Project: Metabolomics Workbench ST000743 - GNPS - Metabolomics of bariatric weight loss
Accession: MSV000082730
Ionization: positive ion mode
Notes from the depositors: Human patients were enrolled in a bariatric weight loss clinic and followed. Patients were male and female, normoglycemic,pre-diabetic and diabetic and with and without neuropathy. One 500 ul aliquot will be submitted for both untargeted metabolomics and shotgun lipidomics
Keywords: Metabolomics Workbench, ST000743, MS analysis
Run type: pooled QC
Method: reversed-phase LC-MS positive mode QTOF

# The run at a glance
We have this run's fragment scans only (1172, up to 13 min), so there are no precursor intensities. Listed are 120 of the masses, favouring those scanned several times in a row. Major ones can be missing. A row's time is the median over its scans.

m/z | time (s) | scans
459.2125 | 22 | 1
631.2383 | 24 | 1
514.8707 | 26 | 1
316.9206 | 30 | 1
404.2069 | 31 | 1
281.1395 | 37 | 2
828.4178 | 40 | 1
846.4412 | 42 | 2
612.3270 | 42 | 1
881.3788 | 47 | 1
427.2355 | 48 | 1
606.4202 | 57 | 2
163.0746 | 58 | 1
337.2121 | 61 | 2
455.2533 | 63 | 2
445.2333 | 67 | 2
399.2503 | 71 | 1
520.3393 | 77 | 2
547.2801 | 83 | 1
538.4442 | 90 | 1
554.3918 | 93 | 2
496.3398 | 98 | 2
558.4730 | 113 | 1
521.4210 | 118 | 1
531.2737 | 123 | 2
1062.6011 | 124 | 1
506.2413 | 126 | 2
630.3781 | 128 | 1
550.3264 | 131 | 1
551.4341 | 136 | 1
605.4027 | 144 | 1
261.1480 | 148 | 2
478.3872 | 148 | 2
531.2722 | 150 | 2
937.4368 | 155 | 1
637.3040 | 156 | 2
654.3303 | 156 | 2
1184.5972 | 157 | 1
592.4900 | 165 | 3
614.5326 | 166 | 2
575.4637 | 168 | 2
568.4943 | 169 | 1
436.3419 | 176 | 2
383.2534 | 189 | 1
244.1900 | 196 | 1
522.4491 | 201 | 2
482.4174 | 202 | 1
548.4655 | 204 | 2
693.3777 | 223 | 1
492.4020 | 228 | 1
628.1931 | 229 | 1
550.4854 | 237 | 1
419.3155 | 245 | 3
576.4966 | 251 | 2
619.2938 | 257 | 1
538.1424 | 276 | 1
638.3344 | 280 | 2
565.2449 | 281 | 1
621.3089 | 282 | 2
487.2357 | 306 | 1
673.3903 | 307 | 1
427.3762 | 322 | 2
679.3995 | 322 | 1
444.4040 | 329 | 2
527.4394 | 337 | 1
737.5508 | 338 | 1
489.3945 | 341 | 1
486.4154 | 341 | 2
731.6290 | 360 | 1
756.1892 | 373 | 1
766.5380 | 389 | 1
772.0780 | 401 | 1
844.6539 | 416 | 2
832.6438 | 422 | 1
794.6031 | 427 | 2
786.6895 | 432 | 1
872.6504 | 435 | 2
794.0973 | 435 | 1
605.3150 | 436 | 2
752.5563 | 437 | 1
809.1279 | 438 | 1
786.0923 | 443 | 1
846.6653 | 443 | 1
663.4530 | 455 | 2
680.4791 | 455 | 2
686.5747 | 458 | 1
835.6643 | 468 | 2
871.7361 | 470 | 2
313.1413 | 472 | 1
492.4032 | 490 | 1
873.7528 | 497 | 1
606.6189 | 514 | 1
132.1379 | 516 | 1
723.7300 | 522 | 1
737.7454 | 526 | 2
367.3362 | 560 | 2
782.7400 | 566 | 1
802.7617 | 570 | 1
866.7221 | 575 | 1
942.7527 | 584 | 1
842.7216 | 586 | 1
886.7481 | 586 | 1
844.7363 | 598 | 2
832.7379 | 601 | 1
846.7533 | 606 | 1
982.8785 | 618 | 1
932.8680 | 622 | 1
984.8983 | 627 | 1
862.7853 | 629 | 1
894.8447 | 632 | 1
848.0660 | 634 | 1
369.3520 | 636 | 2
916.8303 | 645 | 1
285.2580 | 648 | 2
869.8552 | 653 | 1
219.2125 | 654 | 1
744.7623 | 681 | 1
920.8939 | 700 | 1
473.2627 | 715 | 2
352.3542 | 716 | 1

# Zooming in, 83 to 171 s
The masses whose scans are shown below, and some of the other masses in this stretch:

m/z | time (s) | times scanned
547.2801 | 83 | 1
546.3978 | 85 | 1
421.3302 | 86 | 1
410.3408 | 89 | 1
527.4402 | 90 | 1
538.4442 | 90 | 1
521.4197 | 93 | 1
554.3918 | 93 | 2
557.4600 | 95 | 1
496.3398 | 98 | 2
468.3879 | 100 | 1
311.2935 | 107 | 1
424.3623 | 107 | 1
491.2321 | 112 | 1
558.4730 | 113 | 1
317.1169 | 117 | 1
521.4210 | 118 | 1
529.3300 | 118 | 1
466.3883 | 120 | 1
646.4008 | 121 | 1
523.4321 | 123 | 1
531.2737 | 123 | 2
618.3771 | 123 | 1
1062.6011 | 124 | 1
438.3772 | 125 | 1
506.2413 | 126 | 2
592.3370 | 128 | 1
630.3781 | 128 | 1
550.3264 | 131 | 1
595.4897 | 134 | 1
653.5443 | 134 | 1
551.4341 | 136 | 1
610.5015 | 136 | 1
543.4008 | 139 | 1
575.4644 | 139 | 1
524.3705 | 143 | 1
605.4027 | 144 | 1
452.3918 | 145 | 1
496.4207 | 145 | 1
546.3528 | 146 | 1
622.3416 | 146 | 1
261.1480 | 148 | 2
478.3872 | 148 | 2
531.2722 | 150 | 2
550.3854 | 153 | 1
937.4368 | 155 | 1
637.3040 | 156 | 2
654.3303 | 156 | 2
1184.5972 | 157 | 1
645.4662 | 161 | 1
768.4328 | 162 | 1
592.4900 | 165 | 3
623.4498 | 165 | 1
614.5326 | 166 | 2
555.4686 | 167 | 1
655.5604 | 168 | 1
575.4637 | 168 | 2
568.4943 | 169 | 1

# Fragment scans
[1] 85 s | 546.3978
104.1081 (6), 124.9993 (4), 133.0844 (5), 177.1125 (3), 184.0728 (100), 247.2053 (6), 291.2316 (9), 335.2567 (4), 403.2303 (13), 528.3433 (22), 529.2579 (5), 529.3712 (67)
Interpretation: Losses from the precursor: NH3 to 529.3712. No formula scored well. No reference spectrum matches.

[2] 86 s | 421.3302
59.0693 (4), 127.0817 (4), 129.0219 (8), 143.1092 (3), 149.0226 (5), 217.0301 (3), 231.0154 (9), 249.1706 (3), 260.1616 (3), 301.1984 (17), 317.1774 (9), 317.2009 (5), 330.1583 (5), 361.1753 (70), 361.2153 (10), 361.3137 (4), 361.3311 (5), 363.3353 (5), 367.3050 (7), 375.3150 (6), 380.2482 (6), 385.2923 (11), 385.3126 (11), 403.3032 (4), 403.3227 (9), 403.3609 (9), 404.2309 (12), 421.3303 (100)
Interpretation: Tentative composition C26H45O4+.

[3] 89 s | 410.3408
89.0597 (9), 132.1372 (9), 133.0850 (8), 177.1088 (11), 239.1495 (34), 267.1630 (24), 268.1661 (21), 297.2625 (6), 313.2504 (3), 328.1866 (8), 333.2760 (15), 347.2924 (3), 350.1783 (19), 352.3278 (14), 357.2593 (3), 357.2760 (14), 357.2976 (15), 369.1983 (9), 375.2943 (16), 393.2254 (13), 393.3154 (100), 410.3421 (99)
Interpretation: Losses from the precursor: NH3 to 393.3154. Fragments with one fitting formula: 132.1372 C7H18NO+, 89.0597 C4H9O2+. No formula scored well. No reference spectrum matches.

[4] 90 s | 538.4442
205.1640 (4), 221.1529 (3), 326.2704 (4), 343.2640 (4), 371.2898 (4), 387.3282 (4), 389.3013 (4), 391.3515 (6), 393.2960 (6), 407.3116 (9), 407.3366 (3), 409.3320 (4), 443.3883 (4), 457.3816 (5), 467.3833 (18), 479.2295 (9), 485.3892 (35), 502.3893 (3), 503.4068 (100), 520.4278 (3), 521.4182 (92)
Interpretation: Losses from the precursor: NH3 to 521.4182, H2O + NH3 to 503.4068. No formula scored well. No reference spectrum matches.

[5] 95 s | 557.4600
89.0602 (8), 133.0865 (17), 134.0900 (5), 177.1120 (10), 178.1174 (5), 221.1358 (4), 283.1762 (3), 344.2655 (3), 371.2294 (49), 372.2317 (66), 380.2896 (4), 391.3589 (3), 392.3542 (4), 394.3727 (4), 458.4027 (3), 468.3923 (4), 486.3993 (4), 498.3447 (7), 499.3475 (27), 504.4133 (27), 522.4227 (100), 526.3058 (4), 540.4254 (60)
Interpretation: Losses from the precursor: H2O + NH3 to 522.4227. Fragments with one fitting formula: 133.0865 C6H13O3+, 89.0602 C4H9O2+. No formula scored well. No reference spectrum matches.

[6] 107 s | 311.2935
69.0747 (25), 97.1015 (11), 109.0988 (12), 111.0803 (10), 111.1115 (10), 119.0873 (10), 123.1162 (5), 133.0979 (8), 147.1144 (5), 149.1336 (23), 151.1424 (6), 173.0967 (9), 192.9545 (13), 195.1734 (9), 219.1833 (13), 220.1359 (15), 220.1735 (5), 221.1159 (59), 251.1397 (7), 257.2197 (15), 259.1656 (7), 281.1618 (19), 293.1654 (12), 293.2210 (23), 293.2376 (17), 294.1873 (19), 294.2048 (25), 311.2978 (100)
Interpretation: Fragments with one fitting formula: 123.1162 C9H15+, 97.1015 C7H13+. No formula scored well. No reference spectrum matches.

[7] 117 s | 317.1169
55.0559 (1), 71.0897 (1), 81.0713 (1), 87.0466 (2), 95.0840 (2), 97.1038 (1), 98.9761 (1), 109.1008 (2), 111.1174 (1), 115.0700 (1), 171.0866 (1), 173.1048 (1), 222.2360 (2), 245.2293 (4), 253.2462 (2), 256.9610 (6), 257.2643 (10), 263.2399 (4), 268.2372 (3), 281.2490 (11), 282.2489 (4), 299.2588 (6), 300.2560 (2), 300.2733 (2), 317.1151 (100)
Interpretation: Fragments with one fitting formula: 111.1174 C8H15+, 109.1008 C8H13+. No formula scored well. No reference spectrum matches.

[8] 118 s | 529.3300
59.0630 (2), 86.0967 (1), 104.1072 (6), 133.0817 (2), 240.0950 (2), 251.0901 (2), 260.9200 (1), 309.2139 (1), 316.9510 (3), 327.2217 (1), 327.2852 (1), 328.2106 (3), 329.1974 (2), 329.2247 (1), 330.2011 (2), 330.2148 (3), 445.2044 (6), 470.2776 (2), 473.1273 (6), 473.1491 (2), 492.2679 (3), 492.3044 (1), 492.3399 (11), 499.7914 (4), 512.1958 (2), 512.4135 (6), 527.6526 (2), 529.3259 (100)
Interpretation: Fragments with one fitting formula: 104.1072 C5H14NO+, 86.0967 C5H12N+. No formula scored well. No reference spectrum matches.

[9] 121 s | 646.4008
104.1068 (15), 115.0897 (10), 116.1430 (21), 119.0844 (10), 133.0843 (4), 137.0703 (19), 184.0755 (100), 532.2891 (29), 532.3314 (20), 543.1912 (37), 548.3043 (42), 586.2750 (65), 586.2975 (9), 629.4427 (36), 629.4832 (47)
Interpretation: Fragments with one fitting formula: 119.0844 C9H11+, 116.1430 C7H18N+, 104.1068 C5H14NO+. No formula scored well. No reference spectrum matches.

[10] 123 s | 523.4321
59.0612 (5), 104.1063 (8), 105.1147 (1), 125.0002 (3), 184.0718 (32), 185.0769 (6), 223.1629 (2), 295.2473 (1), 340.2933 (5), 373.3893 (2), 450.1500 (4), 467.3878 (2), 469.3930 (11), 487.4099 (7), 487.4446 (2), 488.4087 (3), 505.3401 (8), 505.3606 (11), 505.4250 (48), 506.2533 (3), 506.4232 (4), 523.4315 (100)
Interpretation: Losses from the precursor: 2 H2O to 487.4099. Fragments with one fitting formula: 104.1063 C5H14NO+. No formula scored well. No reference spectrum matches.

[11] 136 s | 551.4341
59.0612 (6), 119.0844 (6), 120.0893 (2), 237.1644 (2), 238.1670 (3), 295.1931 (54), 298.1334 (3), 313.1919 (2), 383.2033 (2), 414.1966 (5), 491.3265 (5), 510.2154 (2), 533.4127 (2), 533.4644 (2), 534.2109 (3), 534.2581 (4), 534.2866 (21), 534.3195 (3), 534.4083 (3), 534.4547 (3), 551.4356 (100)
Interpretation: Fragments with one fitting formula: 119.0844 C9H11+, 59.0612 C2H7N2+. No formula scored well. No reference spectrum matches.

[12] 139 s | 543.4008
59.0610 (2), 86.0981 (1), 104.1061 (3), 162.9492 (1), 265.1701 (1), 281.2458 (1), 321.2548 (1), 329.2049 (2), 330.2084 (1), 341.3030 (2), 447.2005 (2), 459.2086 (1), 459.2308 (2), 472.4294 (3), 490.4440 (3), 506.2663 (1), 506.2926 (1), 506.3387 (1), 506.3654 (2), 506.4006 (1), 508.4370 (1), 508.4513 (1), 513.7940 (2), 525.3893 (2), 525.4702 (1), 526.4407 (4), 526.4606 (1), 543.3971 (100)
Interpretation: Losses from the precursor: H2O to 525.3893. Fragments with one fitting formula: 104.1061 C5H14NO+, 59.0610 C2H7N2+. No formula scored well. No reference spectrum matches.

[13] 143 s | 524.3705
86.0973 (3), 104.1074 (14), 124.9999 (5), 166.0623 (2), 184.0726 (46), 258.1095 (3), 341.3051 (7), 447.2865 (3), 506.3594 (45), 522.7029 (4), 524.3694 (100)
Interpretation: Fragments are those of a lysophosphatidylcholine. Mass fits LPC 18:0, C26H54NO7P, as [M+H]+. The spectrum gives chain length, not branching or attachment site.
Assigned peaks: 104.1074: C5H14NO+; 124.9999: C2H6O4P+; 166.0623: C5H13NO3P+; 184.0726: C5H15NO4P+; 258.1095: C8H21NO6P+; 341.3051: C21H41O3+; 447.2865: C23H44O6P+; 506.3594: C26H53NO6P+ (loss of H2O); 524.3694: C26H55NO7P+ precursor

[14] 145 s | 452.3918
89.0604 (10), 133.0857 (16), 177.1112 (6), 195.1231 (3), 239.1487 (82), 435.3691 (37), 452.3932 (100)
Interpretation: C24H54NO6+; most likely C24H50O6 as [M+NH4]+. No structure assigned.
Assigned peaks: 239.1487: C10H23O6+; 435.3691: C24H51O6+ (loss of NH3); 452.3932: C24H54NO6+ precursor
Ranked candidates for C24H50O6 [M+NH4]+: CCCCCCCCCCCCCCOCCOCCOCCOCCOCCO: 43%; CCCCCCCCCCCCC(C)OCCOCCOCCOCCOCCO (in silico): 5%; something else: 52%

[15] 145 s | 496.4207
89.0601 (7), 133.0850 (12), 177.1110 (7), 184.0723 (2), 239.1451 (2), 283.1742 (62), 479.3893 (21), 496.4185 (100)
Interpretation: C26H58NO7+; most likely C26H54O7 as [M+NH4]+. No structure assigned. Likely class: Organooxygen compounds.
Assigned peaks: 283.1742: C12H27O7+; 496.4185: C26H58NO7+ precursor

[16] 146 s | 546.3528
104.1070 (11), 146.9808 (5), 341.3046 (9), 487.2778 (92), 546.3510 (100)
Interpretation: Comes out with scan 13, and together they fit one molecule, C26H54NO7P, as [M+H]+ there and [M+Na]+ here. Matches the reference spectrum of LPC 18:0: C26H54NO7P, ion [M+Na]+.
Assigned peaks: 104.1070: C5H14NO+; 146.9808: C2H5NaO4P+; 341.3046: C21H41O3+; 487.2778: C23H45NaO7P+ (loss of C3H9N); 546.3510: C26H54NNaO7P+ precursor

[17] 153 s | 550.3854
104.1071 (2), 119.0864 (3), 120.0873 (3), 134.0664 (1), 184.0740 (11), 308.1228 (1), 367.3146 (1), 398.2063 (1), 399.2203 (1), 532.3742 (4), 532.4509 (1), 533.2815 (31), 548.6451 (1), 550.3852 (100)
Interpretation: Level 3: LPC 20:1 | C28H56NO7P | [M+H]+.
Assigned peaks: 104.1071: C5H14NO+; 184.0740: C5H15NO4P+; 532.3742: C28H55NO6P+ (loss of H2O); 550.3852: C28H57NO7P+ precursor

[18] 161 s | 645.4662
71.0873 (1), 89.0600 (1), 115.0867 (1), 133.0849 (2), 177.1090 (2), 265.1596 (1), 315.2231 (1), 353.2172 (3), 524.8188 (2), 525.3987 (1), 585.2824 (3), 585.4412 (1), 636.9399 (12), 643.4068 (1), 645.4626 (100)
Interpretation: Fragments with one fitting formula: 115.0867 C5H11N2O+, 89.0600 C4H9O2+. No formula scored well. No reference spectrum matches.

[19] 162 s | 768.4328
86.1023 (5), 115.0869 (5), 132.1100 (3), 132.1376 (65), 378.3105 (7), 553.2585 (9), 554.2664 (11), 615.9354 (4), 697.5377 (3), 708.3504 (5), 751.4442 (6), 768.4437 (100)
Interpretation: Fragments with one fitting formula: 132.1376 C7H18NO+, 115.0869 C5H11N2O+. No formula scored well. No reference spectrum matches.

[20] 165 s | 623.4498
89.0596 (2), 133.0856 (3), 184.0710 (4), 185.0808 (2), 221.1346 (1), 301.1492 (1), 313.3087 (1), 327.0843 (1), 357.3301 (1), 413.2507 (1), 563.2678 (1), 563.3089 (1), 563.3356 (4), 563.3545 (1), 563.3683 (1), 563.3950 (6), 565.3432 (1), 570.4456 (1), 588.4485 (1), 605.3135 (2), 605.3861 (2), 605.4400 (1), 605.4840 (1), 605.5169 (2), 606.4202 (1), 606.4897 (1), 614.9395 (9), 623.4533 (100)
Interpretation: Losses from the precursor: H2O to 605.4400. Fragments with one fitting formula: 89.0596 C4H9O2+. No formula scored well. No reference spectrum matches.

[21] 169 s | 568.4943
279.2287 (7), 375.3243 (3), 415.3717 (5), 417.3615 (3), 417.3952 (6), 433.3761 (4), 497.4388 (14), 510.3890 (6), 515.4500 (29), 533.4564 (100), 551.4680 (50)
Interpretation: Losses from the precursor: NH3 to 551.4680, H2O + NH3 to 533.4564. No formula scored well. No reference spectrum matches.

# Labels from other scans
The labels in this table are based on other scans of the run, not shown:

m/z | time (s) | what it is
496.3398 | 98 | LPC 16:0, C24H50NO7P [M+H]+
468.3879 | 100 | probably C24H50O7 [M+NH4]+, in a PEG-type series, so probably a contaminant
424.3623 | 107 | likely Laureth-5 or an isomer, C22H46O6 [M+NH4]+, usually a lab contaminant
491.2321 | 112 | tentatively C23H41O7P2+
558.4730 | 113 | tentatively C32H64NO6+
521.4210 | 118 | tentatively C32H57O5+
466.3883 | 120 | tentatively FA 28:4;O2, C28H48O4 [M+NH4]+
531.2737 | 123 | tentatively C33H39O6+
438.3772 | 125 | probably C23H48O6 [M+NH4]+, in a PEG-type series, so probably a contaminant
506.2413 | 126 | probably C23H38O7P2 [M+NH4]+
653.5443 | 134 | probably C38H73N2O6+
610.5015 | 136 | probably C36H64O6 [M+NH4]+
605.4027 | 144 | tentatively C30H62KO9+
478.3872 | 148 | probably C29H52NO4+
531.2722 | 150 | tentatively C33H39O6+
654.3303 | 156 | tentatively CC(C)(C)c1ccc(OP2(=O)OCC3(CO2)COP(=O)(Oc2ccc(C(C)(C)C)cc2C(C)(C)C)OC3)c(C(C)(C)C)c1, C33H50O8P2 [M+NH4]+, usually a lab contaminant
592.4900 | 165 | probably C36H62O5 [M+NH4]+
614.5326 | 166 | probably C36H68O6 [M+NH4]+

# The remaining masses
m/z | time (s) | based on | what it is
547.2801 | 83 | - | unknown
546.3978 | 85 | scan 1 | unknown
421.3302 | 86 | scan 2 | tentatively C26H45O4+
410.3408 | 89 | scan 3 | unknown
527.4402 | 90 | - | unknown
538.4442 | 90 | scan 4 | unknown
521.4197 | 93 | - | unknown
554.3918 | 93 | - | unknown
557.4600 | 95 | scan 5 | unknown
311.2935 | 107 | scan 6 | unknown
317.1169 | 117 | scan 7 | unknown
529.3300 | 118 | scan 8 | unknown
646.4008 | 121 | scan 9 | unknown
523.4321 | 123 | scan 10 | unknown
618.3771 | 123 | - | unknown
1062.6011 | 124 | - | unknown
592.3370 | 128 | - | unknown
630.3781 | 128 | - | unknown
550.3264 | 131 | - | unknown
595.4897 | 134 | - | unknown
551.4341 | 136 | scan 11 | unknown
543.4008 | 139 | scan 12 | unknown
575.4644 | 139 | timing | probably [M+H-H2O]+ of the molecule that gives 610.5015 (C36H64O6)
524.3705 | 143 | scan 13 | LPC 18:0, C26H54NO7P [M+H]+
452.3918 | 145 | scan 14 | probably C24H50O6 [M+NH4]+
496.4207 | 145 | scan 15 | probably C26H54O7 [M+NH4]+
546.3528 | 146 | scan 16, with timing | probably [M+Na]+ of the molecule that gives 524.3705 (LPC 18:0)
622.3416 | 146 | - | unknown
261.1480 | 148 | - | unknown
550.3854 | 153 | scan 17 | LPC 20:1, C28H56NO7P [M+H]+
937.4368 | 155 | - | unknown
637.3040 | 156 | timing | probably [M+H]+ of the molecule that gives 654.3303 (C33H50O8P2), usually a lab contaminant
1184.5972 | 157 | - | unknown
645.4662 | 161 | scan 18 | unknown
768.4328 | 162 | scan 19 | unknown
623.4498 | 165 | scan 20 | unknown
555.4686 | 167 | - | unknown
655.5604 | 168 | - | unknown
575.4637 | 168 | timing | probably [M+H]+ of the molecule that gives 592.4900 (C36H62O5)
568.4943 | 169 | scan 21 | unknown

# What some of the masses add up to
- At 136 s, 2 masses probably come from one molecule, C36H64O6: 610.5015 [M+NH4]+ and 575.4644 [M+H-H2O]+.
- At 143 s, 2 masses probably come from one molecule, LPC 18:0 (C26H54NO7P): 524.3705 [M+H]+ and 546.3528 [M+Na]+.
- At 156 s, 2 masses probably come from one molecule, tentatively CC(C)(C)c1ccc(OP2(=O)OCC3(CO2)COP(=O)(Oc2ccc(C(C)(C)C)cc2C(C)(C)C)OC3)c(C(C)(C)C)c1 (C33H50O8P2), usually a lab contaminant: 654.3303 [M+NH4]+ and 637.3040 [M+H]+.
- At 165 s, 2 masses probably come from one molecule, C36H62O5: 592.4900 [M+NH4]+ and 575.4637 [M+H]+.